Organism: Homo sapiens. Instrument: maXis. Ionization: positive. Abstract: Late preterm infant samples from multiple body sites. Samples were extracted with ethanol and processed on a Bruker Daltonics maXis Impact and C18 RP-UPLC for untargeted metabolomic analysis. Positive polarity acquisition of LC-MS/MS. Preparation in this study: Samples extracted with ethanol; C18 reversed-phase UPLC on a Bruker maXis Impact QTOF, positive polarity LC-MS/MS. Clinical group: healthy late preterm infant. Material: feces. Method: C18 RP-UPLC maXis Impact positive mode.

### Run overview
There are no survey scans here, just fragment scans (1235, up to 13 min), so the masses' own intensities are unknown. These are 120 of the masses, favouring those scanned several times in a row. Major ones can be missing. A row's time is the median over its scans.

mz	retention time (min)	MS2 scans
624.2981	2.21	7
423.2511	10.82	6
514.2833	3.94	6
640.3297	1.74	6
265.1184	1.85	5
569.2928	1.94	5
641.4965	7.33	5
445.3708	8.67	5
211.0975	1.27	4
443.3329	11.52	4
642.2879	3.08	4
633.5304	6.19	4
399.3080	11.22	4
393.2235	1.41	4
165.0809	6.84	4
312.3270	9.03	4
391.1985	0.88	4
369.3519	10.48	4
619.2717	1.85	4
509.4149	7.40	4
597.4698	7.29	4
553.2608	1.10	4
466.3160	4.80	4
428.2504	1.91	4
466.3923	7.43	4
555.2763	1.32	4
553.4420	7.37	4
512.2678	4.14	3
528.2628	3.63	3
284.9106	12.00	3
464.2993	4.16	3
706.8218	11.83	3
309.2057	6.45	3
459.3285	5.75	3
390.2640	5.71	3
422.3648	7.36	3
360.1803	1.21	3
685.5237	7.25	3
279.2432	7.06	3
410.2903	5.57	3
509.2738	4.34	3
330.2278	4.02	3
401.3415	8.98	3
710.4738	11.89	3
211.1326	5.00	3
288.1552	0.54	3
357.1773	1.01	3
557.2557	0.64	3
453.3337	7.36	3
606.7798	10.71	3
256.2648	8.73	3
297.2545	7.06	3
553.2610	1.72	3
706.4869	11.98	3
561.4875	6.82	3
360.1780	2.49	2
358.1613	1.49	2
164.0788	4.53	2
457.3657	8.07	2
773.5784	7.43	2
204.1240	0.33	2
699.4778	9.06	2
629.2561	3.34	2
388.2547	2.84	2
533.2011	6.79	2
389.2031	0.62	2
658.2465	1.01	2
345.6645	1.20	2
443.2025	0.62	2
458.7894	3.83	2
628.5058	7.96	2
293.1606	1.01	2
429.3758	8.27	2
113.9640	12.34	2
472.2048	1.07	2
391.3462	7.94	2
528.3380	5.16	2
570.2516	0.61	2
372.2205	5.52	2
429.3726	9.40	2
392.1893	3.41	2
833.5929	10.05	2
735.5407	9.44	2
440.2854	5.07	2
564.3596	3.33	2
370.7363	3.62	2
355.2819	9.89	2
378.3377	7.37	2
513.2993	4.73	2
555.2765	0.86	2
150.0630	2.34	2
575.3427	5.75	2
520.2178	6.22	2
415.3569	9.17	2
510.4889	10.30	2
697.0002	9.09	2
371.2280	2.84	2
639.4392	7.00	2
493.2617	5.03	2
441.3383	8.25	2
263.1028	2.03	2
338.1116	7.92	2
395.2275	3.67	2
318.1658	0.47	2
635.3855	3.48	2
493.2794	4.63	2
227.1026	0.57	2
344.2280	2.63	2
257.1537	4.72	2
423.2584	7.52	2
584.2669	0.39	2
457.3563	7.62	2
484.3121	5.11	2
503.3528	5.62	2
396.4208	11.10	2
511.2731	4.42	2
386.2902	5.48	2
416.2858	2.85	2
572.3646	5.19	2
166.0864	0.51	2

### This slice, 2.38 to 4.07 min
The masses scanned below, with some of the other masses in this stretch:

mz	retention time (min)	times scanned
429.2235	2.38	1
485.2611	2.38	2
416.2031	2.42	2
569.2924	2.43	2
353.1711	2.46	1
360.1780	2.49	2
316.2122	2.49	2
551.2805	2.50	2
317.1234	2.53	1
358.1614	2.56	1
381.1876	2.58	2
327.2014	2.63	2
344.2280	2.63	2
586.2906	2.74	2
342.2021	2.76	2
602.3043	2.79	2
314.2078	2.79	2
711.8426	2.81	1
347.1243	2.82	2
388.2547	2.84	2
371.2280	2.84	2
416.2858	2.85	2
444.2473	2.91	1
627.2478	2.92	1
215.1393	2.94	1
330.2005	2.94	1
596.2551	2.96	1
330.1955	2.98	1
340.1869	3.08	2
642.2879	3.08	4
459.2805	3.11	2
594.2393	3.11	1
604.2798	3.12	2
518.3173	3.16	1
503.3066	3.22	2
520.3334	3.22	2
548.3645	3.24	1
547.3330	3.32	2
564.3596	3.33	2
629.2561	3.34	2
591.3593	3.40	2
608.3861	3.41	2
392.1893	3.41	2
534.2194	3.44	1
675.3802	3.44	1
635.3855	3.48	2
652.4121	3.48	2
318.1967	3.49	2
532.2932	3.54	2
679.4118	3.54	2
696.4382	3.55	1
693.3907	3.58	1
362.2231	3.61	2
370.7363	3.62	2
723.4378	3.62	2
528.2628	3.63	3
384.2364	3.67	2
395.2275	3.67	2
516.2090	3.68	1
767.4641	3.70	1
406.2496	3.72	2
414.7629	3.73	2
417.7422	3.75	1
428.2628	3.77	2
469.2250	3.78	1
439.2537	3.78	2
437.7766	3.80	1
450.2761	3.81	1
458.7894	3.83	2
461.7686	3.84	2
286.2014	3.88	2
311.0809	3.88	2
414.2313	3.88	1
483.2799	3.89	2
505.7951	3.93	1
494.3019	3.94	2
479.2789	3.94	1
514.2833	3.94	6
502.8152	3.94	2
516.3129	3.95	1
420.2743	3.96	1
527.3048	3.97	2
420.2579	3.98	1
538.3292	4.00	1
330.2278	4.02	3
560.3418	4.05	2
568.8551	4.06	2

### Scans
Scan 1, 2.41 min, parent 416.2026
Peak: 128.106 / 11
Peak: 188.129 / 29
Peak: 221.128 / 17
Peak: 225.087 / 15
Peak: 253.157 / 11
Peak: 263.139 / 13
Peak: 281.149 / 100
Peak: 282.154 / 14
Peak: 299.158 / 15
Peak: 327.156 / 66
Ranked ion formulas (unconfirmed): C18H30N3O8+, score 0.27.

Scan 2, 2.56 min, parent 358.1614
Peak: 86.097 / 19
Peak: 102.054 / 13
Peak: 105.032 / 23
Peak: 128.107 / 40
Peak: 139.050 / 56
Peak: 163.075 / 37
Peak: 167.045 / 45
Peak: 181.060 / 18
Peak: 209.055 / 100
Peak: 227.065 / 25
Small ions: 167.045 C7H7N2O3+, 139.050 C6H7N2O2+, 128.107 C7H14NO+. Ranked ion formulas (unconfirmed): C15H24N3O7+, score 0.09.

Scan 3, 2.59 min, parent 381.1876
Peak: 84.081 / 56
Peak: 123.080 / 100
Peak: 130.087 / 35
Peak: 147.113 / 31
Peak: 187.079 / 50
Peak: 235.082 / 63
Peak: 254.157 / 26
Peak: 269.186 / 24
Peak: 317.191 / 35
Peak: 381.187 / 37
Small ions: 147.113 C6H15N2O2+, 130.087 C6H12NO2+, 123.080 C8H11O+, 84.081 C5H10N+. Possible markers: 84.081 (lysine or pipecolate immonium). Ranked ion formulas (unconfirmed): C16H33N2O4S2+, score 0.22.

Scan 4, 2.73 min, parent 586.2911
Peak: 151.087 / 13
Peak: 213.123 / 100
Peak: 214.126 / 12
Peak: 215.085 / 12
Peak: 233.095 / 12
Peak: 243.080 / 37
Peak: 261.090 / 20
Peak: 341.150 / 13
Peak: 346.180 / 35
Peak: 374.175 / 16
Assigned ions: 341.150 C11H25N4O6S+, 261.090 C10H17N2O4S+, 213.123 C10H17N2O3+, 151.087 C8H11N2O+. Likely formula C26H43N5O8S ([M+H]+, ion C26H44N5O8S+). Confidence 0.95. Likely class: Polypeptides.

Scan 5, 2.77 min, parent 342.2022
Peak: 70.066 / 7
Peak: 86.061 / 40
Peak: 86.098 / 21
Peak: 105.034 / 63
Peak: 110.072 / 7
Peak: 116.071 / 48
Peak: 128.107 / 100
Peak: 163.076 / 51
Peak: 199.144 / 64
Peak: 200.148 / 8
Ion formula C16H28N3O5+; adduct and structure open. Another ion of the same compound would help confirm this. Confidence 0.92.

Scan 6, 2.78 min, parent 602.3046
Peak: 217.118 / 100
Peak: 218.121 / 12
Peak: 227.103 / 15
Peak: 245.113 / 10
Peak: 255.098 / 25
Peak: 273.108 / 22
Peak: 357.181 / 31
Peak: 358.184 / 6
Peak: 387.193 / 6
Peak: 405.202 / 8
Fragment formulas: 255.098 C11H15N2O5+, 217.118 C9H17N2O4+. Likely formula C26H43N5O11 ([M+H]+, ion C26H44N5O11+). Confidence 0.95. Likely class: Polypeptides.

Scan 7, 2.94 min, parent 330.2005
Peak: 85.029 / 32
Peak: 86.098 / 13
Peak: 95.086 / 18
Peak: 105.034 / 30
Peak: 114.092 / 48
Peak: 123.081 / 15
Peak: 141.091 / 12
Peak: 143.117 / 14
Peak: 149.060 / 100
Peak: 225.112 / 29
Small ions: 141.091 C8H13O2+, 114.092 C6H12NO+, 95.086 C7H11+, 85.029 C4H5O2+.

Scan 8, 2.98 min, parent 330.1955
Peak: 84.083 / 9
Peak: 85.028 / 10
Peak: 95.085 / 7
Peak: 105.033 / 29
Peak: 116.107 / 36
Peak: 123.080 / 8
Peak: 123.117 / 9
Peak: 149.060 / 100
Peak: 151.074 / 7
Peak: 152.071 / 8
Small ions: 152.071 C8H10NO2+, 123.117 C9H15+, 116.107 C6H14NO+, 95.085 C7H11+.

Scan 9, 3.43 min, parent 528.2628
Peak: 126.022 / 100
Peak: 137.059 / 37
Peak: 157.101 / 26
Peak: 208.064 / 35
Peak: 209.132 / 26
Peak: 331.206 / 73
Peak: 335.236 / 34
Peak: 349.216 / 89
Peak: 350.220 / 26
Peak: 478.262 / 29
Likely formula C26H41NO8S ([M+H]+, ion C26H42NO8S+). Confidence 0.86. Likely class: Steroids and steroid derivatives.
Structure candidates for C26H41NO8S [M+H]+, most likely first:
- CC(CCC(=O)NCCS(=O)(=O)O)C1CCC2C3C(=O)CC4CC(O)CC(=O)C4(C)C3CC(O)C12C (in silico): 0.13
- other: 0.87

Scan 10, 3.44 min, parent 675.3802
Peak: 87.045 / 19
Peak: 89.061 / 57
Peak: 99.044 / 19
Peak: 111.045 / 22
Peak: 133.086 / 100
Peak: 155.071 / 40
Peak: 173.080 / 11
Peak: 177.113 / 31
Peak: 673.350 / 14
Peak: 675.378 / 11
Ion formula C30H59O16+; adduct and structure open. Another ion of the same compound would help confirm this. Confidence 0.94.

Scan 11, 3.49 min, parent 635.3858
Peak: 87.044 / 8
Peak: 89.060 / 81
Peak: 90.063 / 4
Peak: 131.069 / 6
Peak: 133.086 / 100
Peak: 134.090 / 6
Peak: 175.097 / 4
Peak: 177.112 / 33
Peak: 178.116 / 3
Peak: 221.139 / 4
Fragment formulas: 133.086 C6H13O3+, 89.060 C4H9O2+. [M+H]+ of C28H58O15, probably HO-PEG14-OH, OCCOCCOCCOCCOCCOCCOCCOCCOCCOCCOCCOCCOCCOCCO. Confidence 0.82. Likely class: Organooxygen compounds.
Structure candidates for C28H58O15 [M+H]+, most likely first:
- HO-PEG14-OH, OCCOCCOCCOCCOCCOCCOCCOCCOCCOCCOCCOCCOCCOCCO: 0.82
- other: 0.18

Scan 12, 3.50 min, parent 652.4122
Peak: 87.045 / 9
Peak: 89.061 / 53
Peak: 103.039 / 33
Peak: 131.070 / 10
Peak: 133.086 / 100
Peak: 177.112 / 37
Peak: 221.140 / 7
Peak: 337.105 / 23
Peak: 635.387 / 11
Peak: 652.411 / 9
Comes out with scan 11, and together they fit one molecule, C28H58O15, as [M+H]+ there and [M+NH4]+ here. Mass differences fit NH3 to 635.387. Assigned ions: 635.387 C28H59O15+, 177.112 C8H17O4+, 133.086 C6H13O3+, 131.070 C6H11O3+, 103.039 C4H7O3+, 89.061 C4H9O2+. [M+NH4]+ of C28H58O15, probably HO-PEG14-OH, OCCOCCOCCOCCOCCOCCOCCOCCOCCOCCOCCOCCOCCOCCO. Confidence 0.83. Likely class: Organooxygen compounds.
Structure candidates for C28H58O15 [M+NH4]+, most likely first:
- HO-PEG14-OH, OCCOCCOCCOCCOCCOCCOCCOCCOCCOCCOCCOCCOCCOCCO: 0.83
- other: 0.17

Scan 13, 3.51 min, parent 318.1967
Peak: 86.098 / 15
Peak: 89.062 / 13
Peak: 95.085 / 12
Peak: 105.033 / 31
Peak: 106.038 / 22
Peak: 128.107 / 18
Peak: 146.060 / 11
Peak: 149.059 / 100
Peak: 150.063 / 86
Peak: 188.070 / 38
Small ions: 95.085 C7H11+.

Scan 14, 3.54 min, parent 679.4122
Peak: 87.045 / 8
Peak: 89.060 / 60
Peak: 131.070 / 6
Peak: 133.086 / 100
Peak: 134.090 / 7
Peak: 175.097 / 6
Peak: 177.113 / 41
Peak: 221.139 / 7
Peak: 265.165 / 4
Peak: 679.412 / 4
Assigned ions: 177.113 C8H17O4+, 133.086 C6H13O3+, 89.060 C4H9O2+, 87.045 C4H7O2+. Tentatively HO-PEG15-OH, OCCOCCOCCOCCOCCOCCOCCOCCOCCOCCOCCOCCOCCOCCOCCO (C30H62O16, [M+H]+). Confidence 0.69. Likely class: Organooxygen compounds.
Structure candidates for C30H62O16 [M+H]+, most likely first:
- HO-PEG15-OH, OCCOCCOCCOCCOCCOCCOCCOCCOCCOCCOCCOCCOCCOCCOCCO: 0.69
- other: 0.31

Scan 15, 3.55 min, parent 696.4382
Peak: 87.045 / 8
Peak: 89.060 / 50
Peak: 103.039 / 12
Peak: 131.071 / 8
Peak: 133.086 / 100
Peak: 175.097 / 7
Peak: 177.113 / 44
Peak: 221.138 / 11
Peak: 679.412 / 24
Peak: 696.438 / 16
Comes out with scan 14, and together they fit one molecule, C30H62O16, as [M+H]+ there and [M+NH4]+ here. Mass differences fit NH3 to 679.412. Assigned product ions: 679.412 C30H63O16+, 177.113 C8H17O4+, 133.086 C6H13O3+, 89.060 C4H9O2+. [M+NH4]+ of C30H62O16, probably HO-PEG15-OH, OCCOCCOCCOCCOCCOCCOCCOCCOCCOCCOCCOCCOCCOCCOCCO. Confidence 0.75. Likely class: Organooxygen compounds.
Structure candidates for C30H62O16 [M+NH4]+, most likely first:
- HO-PEG15-OH, OCCOCCOCCOCCOCCOCCOCCOCCOCCOCCOCCOCCOCCOCCOCCO: 0.75
- other: 0.25

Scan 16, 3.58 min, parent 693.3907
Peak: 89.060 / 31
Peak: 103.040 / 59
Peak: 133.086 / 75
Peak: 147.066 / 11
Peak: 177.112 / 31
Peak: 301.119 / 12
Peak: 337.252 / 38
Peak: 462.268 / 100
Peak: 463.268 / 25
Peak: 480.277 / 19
Small ions: 147.066 C6H11O4+, 133.086 C6H13O3+, 89.060 C4H9O2+. Possible markers: 133.086 (polyethylene glycol unit), 89.060 (polyethylene glycol unit).

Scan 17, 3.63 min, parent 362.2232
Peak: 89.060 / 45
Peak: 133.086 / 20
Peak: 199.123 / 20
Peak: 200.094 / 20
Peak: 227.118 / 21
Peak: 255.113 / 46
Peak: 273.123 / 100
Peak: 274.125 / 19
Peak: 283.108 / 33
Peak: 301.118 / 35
Small ions: 133.086 C6H13O3+. Possible markers: 133.086 (polyethylene glycol unit).

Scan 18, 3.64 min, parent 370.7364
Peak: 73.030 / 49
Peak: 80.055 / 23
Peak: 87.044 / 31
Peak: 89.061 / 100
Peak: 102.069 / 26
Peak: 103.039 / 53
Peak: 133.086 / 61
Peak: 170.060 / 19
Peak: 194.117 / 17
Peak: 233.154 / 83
Small ions: 133.086 C6H13O3+, 103.039 C4H7O3+, 87.044 C4H7O2+. Possible markers: 133.086 (polyethylene glycol unit).

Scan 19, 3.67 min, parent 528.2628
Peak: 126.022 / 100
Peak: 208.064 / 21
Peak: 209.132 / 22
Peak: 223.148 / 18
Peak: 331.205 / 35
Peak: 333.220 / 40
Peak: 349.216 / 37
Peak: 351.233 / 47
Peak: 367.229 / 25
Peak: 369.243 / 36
Fragment formulas: 351.233 C24H31O2+, 349.216 C24H29O2+, 126.022 C2H8NO3S+. Best ion formula, uncertain: C26H42NO8S+. Confidence 0.65.

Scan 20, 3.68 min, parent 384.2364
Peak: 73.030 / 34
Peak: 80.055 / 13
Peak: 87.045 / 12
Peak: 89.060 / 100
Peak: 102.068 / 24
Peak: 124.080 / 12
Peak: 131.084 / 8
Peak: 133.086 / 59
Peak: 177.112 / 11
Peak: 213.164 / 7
Small ions: 133.086 C6H13O3+, 89.060 C4H9O2+. Possible markers: 133.086 (polyethylene glycol unit), 89.060 (polyethylene glycol unit).

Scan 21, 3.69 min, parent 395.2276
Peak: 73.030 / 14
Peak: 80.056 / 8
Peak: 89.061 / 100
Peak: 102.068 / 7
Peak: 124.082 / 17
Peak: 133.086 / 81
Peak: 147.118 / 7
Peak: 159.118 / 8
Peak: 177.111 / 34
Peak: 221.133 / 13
Probably not a sample metabolite as such: magnesium adduct ion, MgC18H33N3O5+. Confidence 0.52.

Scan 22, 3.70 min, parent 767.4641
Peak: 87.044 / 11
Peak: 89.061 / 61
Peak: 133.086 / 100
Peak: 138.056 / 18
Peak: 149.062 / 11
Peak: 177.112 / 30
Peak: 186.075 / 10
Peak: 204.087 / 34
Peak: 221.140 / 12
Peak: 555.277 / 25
[M+H]+ of C34H70O18, probably HO-PEG17-OH, OCCOCCOCCOCCOCCOCCOCCOCCOCCOCCOCCOCCOCCOCCOCCOCCOCCO. Another ion of the same compound would help confirm this. Confidence 0.77.

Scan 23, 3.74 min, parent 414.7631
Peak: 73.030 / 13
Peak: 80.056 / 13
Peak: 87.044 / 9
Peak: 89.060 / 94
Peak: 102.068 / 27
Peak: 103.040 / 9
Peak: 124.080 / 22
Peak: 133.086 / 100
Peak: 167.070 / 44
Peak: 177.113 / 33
Small ions: 133.086 C6H13O3+, 89.060 C4H9O2+, 87.044 C4H7O2+. Possible markers: 133.086 (polyethylene glycol unit), 89.060 (polyethylene glycol unit).

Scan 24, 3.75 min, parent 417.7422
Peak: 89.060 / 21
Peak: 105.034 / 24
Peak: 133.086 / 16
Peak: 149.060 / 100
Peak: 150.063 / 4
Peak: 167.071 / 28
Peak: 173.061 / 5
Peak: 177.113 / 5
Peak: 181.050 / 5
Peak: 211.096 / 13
Small ions: 167.071 C9H11O3+, 133.086 C6H13O3+. Possible markers: 133.086 (polyethylene glycol unit).

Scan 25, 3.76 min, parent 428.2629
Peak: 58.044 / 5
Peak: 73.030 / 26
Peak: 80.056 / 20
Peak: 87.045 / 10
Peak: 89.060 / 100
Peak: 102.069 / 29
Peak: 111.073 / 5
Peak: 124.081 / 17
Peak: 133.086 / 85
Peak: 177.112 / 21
Small ions: 133.086 C6H13O3+, 89.060 C4H9O2+. Possible markers: 133.086 (polyethylene glycol unit), 89.060 (polyethylene glycol unit). Ranked ion formulas (unconfirmed): C22H38NO7+, score 0.18.

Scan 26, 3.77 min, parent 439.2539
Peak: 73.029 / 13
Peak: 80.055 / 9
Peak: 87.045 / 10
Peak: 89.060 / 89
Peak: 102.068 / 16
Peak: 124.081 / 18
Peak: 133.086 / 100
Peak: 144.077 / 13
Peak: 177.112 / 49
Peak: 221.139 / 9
Ranked ion formulas (unconfirmed): C20H39O10+, score 0.73. If right, neutral C20H38O10, [M+H]+. If C20H39O10+: assigned ions: 221.139 C10H21O5+, 177.112 C8H17O4+, 133.086 C6H13O3+, 89.060 C4H9O2+, 87.045 C4H7O2+, 73.029 C3H5O2+.

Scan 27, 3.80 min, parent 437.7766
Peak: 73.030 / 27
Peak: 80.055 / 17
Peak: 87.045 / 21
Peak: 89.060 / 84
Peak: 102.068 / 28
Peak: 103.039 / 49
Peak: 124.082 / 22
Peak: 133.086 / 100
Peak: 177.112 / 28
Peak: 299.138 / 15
Small ions: 133.086 C6H13O3+, 103.039 C4H7O3+, 87.045 C4H7O2+. Possible markers: 133.086 (polyethylene glycol unit).

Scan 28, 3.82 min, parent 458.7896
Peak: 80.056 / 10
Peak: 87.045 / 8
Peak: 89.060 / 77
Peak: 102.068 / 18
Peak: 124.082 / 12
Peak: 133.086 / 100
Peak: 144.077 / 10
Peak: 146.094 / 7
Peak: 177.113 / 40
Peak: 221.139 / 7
Small ions: 144.077 C5H10N3O2+, 133.086 C6H13O3+. Possible markers: 133.086 (polyethylene glycol unit).

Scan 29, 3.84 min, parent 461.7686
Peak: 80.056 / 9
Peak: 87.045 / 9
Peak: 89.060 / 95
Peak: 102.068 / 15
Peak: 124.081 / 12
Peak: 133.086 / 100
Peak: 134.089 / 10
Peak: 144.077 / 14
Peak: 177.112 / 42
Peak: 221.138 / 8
Small ions: 144.077 C5H10N3O2+, 133.086 C6H13O3+, 89.060 C4H9O2+. Possible markers: 133.086 (polyethylene glycol unit), 89.060 (polyethylene glycol unit).

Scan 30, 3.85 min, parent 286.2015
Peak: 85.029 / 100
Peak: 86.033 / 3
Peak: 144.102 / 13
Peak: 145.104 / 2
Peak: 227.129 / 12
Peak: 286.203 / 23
Assigned product ions: 227.129 C12H19O4+, 144.102 C7H14NO2+, 85.029 C4H5O2+. Ion formula C15H28NO4+; adduct and structure open. Confidence 1.00. Likely class: Fatty Acyls.

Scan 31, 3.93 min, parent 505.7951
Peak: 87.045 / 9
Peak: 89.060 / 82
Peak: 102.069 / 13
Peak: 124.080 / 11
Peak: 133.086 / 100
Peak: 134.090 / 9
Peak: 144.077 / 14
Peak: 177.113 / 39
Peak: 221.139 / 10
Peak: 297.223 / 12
Small ions: 144.077 C5H10N3O2+, 133.086 C6H13O3+, 89.060 C4H9O2+. Possible markers: 133.086 (polyethylene glycol unit), 89.060 (polyethylene glycol unit).

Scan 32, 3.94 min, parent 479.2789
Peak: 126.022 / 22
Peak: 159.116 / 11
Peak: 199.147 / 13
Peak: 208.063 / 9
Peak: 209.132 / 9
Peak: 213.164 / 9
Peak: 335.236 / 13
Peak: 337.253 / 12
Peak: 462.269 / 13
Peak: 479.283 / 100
Unassigned.

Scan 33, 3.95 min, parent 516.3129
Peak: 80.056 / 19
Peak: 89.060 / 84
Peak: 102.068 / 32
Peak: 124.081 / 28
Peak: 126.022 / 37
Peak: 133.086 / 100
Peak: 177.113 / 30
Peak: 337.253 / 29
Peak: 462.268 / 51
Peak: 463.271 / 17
Small ions: 133.086 C6H13O3+, 89.060 C4H9O2+. Possible markers: 133.086 (polyethylene glycol unit), 89.060 (polyethylene glycol unit).

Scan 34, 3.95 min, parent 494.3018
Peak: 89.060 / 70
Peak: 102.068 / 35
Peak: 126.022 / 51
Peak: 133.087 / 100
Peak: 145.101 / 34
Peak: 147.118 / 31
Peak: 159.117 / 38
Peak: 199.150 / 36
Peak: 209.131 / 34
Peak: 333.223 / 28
Small ions: 159.117 C12H15+, 145.101 C11H13+, 89.060 C4H9O2+. Possible markers: 89.060 (polyethylene glycol unit).

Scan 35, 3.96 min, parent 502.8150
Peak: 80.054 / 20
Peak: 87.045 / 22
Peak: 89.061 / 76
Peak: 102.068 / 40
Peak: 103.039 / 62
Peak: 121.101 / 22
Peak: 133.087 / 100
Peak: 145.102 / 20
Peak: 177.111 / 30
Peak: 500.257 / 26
Small ions: 121.101 C9H13+, 103.039 C4H7O3+.

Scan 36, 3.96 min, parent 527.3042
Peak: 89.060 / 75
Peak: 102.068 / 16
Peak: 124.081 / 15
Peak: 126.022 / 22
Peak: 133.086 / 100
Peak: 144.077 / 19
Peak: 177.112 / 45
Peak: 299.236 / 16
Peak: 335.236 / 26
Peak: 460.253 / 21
Best ion formula, uncertain: C24H47O12+. A better scan would help confirm this. Confidence 0.74.

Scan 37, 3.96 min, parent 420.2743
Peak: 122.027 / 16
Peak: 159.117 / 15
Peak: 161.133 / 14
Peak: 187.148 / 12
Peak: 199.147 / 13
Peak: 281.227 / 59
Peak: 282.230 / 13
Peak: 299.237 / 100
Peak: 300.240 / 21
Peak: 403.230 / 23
Assigned ions: 299.237 C21H31O+, 281.227 C21H29+. Ion formula C24H38NO5+; adduct and structure open. Confidence 0.96.
Structure candidates for C24H34O5 [M+NH4]+, most likely first:
- CC(=O)C1CCC2C3CC=C4CC(OC(=O)CC(=O)O)CCC4(C)C3CCC12C: 0.42
- other: 0.58

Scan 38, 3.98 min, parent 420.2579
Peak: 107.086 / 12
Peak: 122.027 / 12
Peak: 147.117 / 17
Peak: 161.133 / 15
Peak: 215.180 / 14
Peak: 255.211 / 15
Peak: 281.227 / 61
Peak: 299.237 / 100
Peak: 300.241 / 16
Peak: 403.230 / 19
Assigned product ions: 403.230 C24H35O3S+, 299.237 C21H31O+, 281.227 C21H29+. Likely formula C24H37NO3S ([M+H]+, ion C24H38NO3S+). Confidence 0.90.

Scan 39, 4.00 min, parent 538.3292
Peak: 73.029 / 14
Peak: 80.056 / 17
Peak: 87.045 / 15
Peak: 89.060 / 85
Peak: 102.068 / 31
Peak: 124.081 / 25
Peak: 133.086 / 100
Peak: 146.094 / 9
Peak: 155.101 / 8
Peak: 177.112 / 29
Small ions: 133.086 C6H13O3+, 89.060 C4H9O2+. Possible markers: 133.086 (polyethylene glycol unit), 89.060 (polyethylene glycol unit).

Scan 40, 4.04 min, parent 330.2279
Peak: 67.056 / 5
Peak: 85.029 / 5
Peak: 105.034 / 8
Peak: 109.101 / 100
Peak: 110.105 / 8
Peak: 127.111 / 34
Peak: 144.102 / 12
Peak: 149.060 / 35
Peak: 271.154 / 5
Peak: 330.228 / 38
Fragments: 149.060 C9H9O2+, 127.111 C8H15O+, 109.101 C8H13+. Ion formula C17H32NO5+; adduct and structure open. Confidence 0.91.

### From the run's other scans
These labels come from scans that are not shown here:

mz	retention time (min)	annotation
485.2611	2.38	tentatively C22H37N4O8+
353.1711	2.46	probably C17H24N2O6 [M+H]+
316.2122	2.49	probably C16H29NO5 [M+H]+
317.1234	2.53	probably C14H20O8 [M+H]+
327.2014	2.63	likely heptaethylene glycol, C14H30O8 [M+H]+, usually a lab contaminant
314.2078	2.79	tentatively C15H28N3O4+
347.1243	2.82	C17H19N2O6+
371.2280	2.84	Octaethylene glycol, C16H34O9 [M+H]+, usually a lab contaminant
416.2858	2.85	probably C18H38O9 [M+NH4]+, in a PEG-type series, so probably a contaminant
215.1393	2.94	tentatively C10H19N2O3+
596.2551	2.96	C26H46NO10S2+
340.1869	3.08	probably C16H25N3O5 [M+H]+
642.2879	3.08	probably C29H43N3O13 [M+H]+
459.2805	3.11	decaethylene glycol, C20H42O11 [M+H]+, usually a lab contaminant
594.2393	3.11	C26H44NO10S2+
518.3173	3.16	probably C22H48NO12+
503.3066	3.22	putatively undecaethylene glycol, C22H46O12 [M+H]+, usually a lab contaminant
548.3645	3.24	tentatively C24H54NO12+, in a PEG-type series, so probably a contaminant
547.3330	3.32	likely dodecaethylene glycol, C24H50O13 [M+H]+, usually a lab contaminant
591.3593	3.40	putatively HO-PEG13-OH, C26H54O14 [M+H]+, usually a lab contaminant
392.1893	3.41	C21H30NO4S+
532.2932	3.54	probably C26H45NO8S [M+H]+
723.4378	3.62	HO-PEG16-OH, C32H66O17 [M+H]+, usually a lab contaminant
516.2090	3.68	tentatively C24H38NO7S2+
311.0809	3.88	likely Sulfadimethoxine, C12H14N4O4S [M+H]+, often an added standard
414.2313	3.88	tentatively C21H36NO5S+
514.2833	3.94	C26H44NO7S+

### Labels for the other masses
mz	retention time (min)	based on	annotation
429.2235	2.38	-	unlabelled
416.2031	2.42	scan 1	unlabelled
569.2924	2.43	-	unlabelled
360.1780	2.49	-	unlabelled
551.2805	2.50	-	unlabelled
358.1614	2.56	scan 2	unlabelled
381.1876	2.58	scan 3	unlabelled
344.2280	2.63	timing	probably [M+NH4]+ of the molecule that gives 327.2014 (likely heptaethylene glycol), usually a lab contaminant
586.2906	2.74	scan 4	probably C26H43N5O8S [M+H]+
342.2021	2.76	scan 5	probably C16H28N3O5+
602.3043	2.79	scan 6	probably C26H43N5O11 [M+H]+
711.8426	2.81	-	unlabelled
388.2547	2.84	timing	probably [M+NH4]+ of the molecule that gives 371.2280 (Octaethylene glycol), usually a lab contaminant
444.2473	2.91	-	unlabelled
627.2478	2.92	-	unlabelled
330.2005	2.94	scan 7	unlabelled
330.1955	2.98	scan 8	unlabelled
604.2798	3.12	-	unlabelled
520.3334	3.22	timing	probably [M+NH4]+ of the molecule that gives 503.3066 (putatively undecaethylene glycol), usually a lab contaminant
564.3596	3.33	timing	probably [M+NH4]+ of the molecule that gives 547.3330 (likely dodecaethylene glycol), usually a lab contaminant
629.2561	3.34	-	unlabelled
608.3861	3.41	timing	probably [M+NH4]+ of the molecule that gives 591.3593 (putatively HO-PEG13-OH), usually a lab contaminant
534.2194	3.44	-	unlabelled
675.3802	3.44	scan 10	probably C30H59O16+
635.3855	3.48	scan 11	likely HO-PEG14-OH, C28H58O15 [M+H]+, usually a lab contaminant
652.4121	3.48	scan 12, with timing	probably [M+NH4]+ of the molecule that gives 635.3855 (likely HO-PEG14-OH), usually a lab contaminant
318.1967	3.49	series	probably an ethoxylated polymer, in a series with steps of C2H4O
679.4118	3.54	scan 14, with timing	probably [M+H]+ of the molecule that gives 696.4382 (likely HO-PEG15-OH), usually a lab contaminant
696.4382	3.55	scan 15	likely HO-PEG15-OH, C30H62O16 [M+NH4]+, usually a lab contaminant
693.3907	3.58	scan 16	unlabelled
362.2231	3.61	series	probably an ethoxylated polymer, in a series with steps of C2H4O
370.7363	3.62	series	probably an ethoxylated polymer, in a series with steps of C2H4O
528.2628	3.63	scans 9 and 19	probably C26H41NO8S [M+H]+
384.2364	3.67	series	probably an ethoxylated polymer, in a series with steps of C2H4O
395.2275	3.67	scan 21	probably a magnesium adduct ion
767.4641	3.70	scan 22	likely HO-PEG17-OH, C34H70O18 [M+H]+, usually a lab contaminant
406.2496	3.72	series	probably an ethoxylated polymer, in a series with steps of C2H4O
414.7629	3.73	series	probably an ethoxylated polymer, in a series with steps of C2H4O
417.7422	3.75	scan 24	unlabelled
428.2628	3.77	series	probably an ethoxylated polymer, in a series with steps of C2H4O
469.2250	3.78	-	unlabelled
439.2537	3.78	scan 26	unlabelled
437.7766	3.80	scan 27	unlabelled
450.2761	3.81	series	probably an ethoxylated polymer, in a series with steps of C2H4O
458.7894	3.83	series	probably an ethoxylated polymer, in a series with steps of C2H4O
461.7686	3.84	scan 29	unlabelled
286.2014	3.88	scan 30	C15H28NO4+
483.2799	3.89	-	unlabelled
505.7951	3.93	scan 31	unlabelled
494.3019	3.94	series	probably an ethoxylated polymer, in a series with steps of C2H4O
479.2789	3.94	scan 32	unlabelled
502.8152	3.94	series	probably an ethoxylated polymer, in a series with steps of C2H4O
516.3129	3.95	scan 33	unlabelled
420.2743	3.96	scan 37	C24H38NO5+
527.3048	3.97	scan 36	tentatively C24H47O12+
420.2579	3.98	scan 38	probably C24H37NO3S [M+H]+
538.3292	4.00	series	probably an ethoxylated polymer, in a series with steps of C2H4O
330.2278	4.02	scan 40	C17H32NO5+
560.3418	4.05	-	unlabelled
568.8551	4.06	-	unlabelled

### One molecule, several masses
- At 2.63 min, 2 masses probably come from one molecule, likely heptaethylene glycol (C14H30O8), usually a lab contaminant: 327.2014 [M+H]+ and 344.2280 [M+NH4]+.
- At 2.84 min, 2 masses probably come from one molecule, Octaethylene glycol (C16H34O9), usually a lab contaminant: 371.2280 [M+H]+ and 388.2547 [M+NH4]+.
- At 3.22 min, 2 masses probably come from one molecule, putatively undecaethylene glycol (C22H46O12), usually a lab contaminant: 503.3066 [M+H]+ and 520.3334 [M+NH4]+.
- At 3.32 min, 2 masses probably come from one molecule, likely dodecaethylene glycol (C24H50O13), usually a lab contaminant: 547.3330 [M+H]+ and 564.3596 [M+NH4]+.
- At 3.40 min, 2 masses probably come from one molecule, putatively HO-PEG13-OH (C26H54O14), usually a lab contaminant: 591.3593 [M+H]+ and 608.3861 [M+NH4]+.
- At 3.48 min, 2 masses probably come from one molecule, likely HO-PEG14-OH (C28H58O15), usually a lab contaminant: 635.3855 [M+H]+ and 652.4121 [M+NH4]+.
- At 3.55 min, 2 masses probably come from one molecule, likely HO-PEG15-OH (C30H62O16), usually a lab contaminant: 696.4382 [M+NH4]+ and 679.4118 [M+H]+.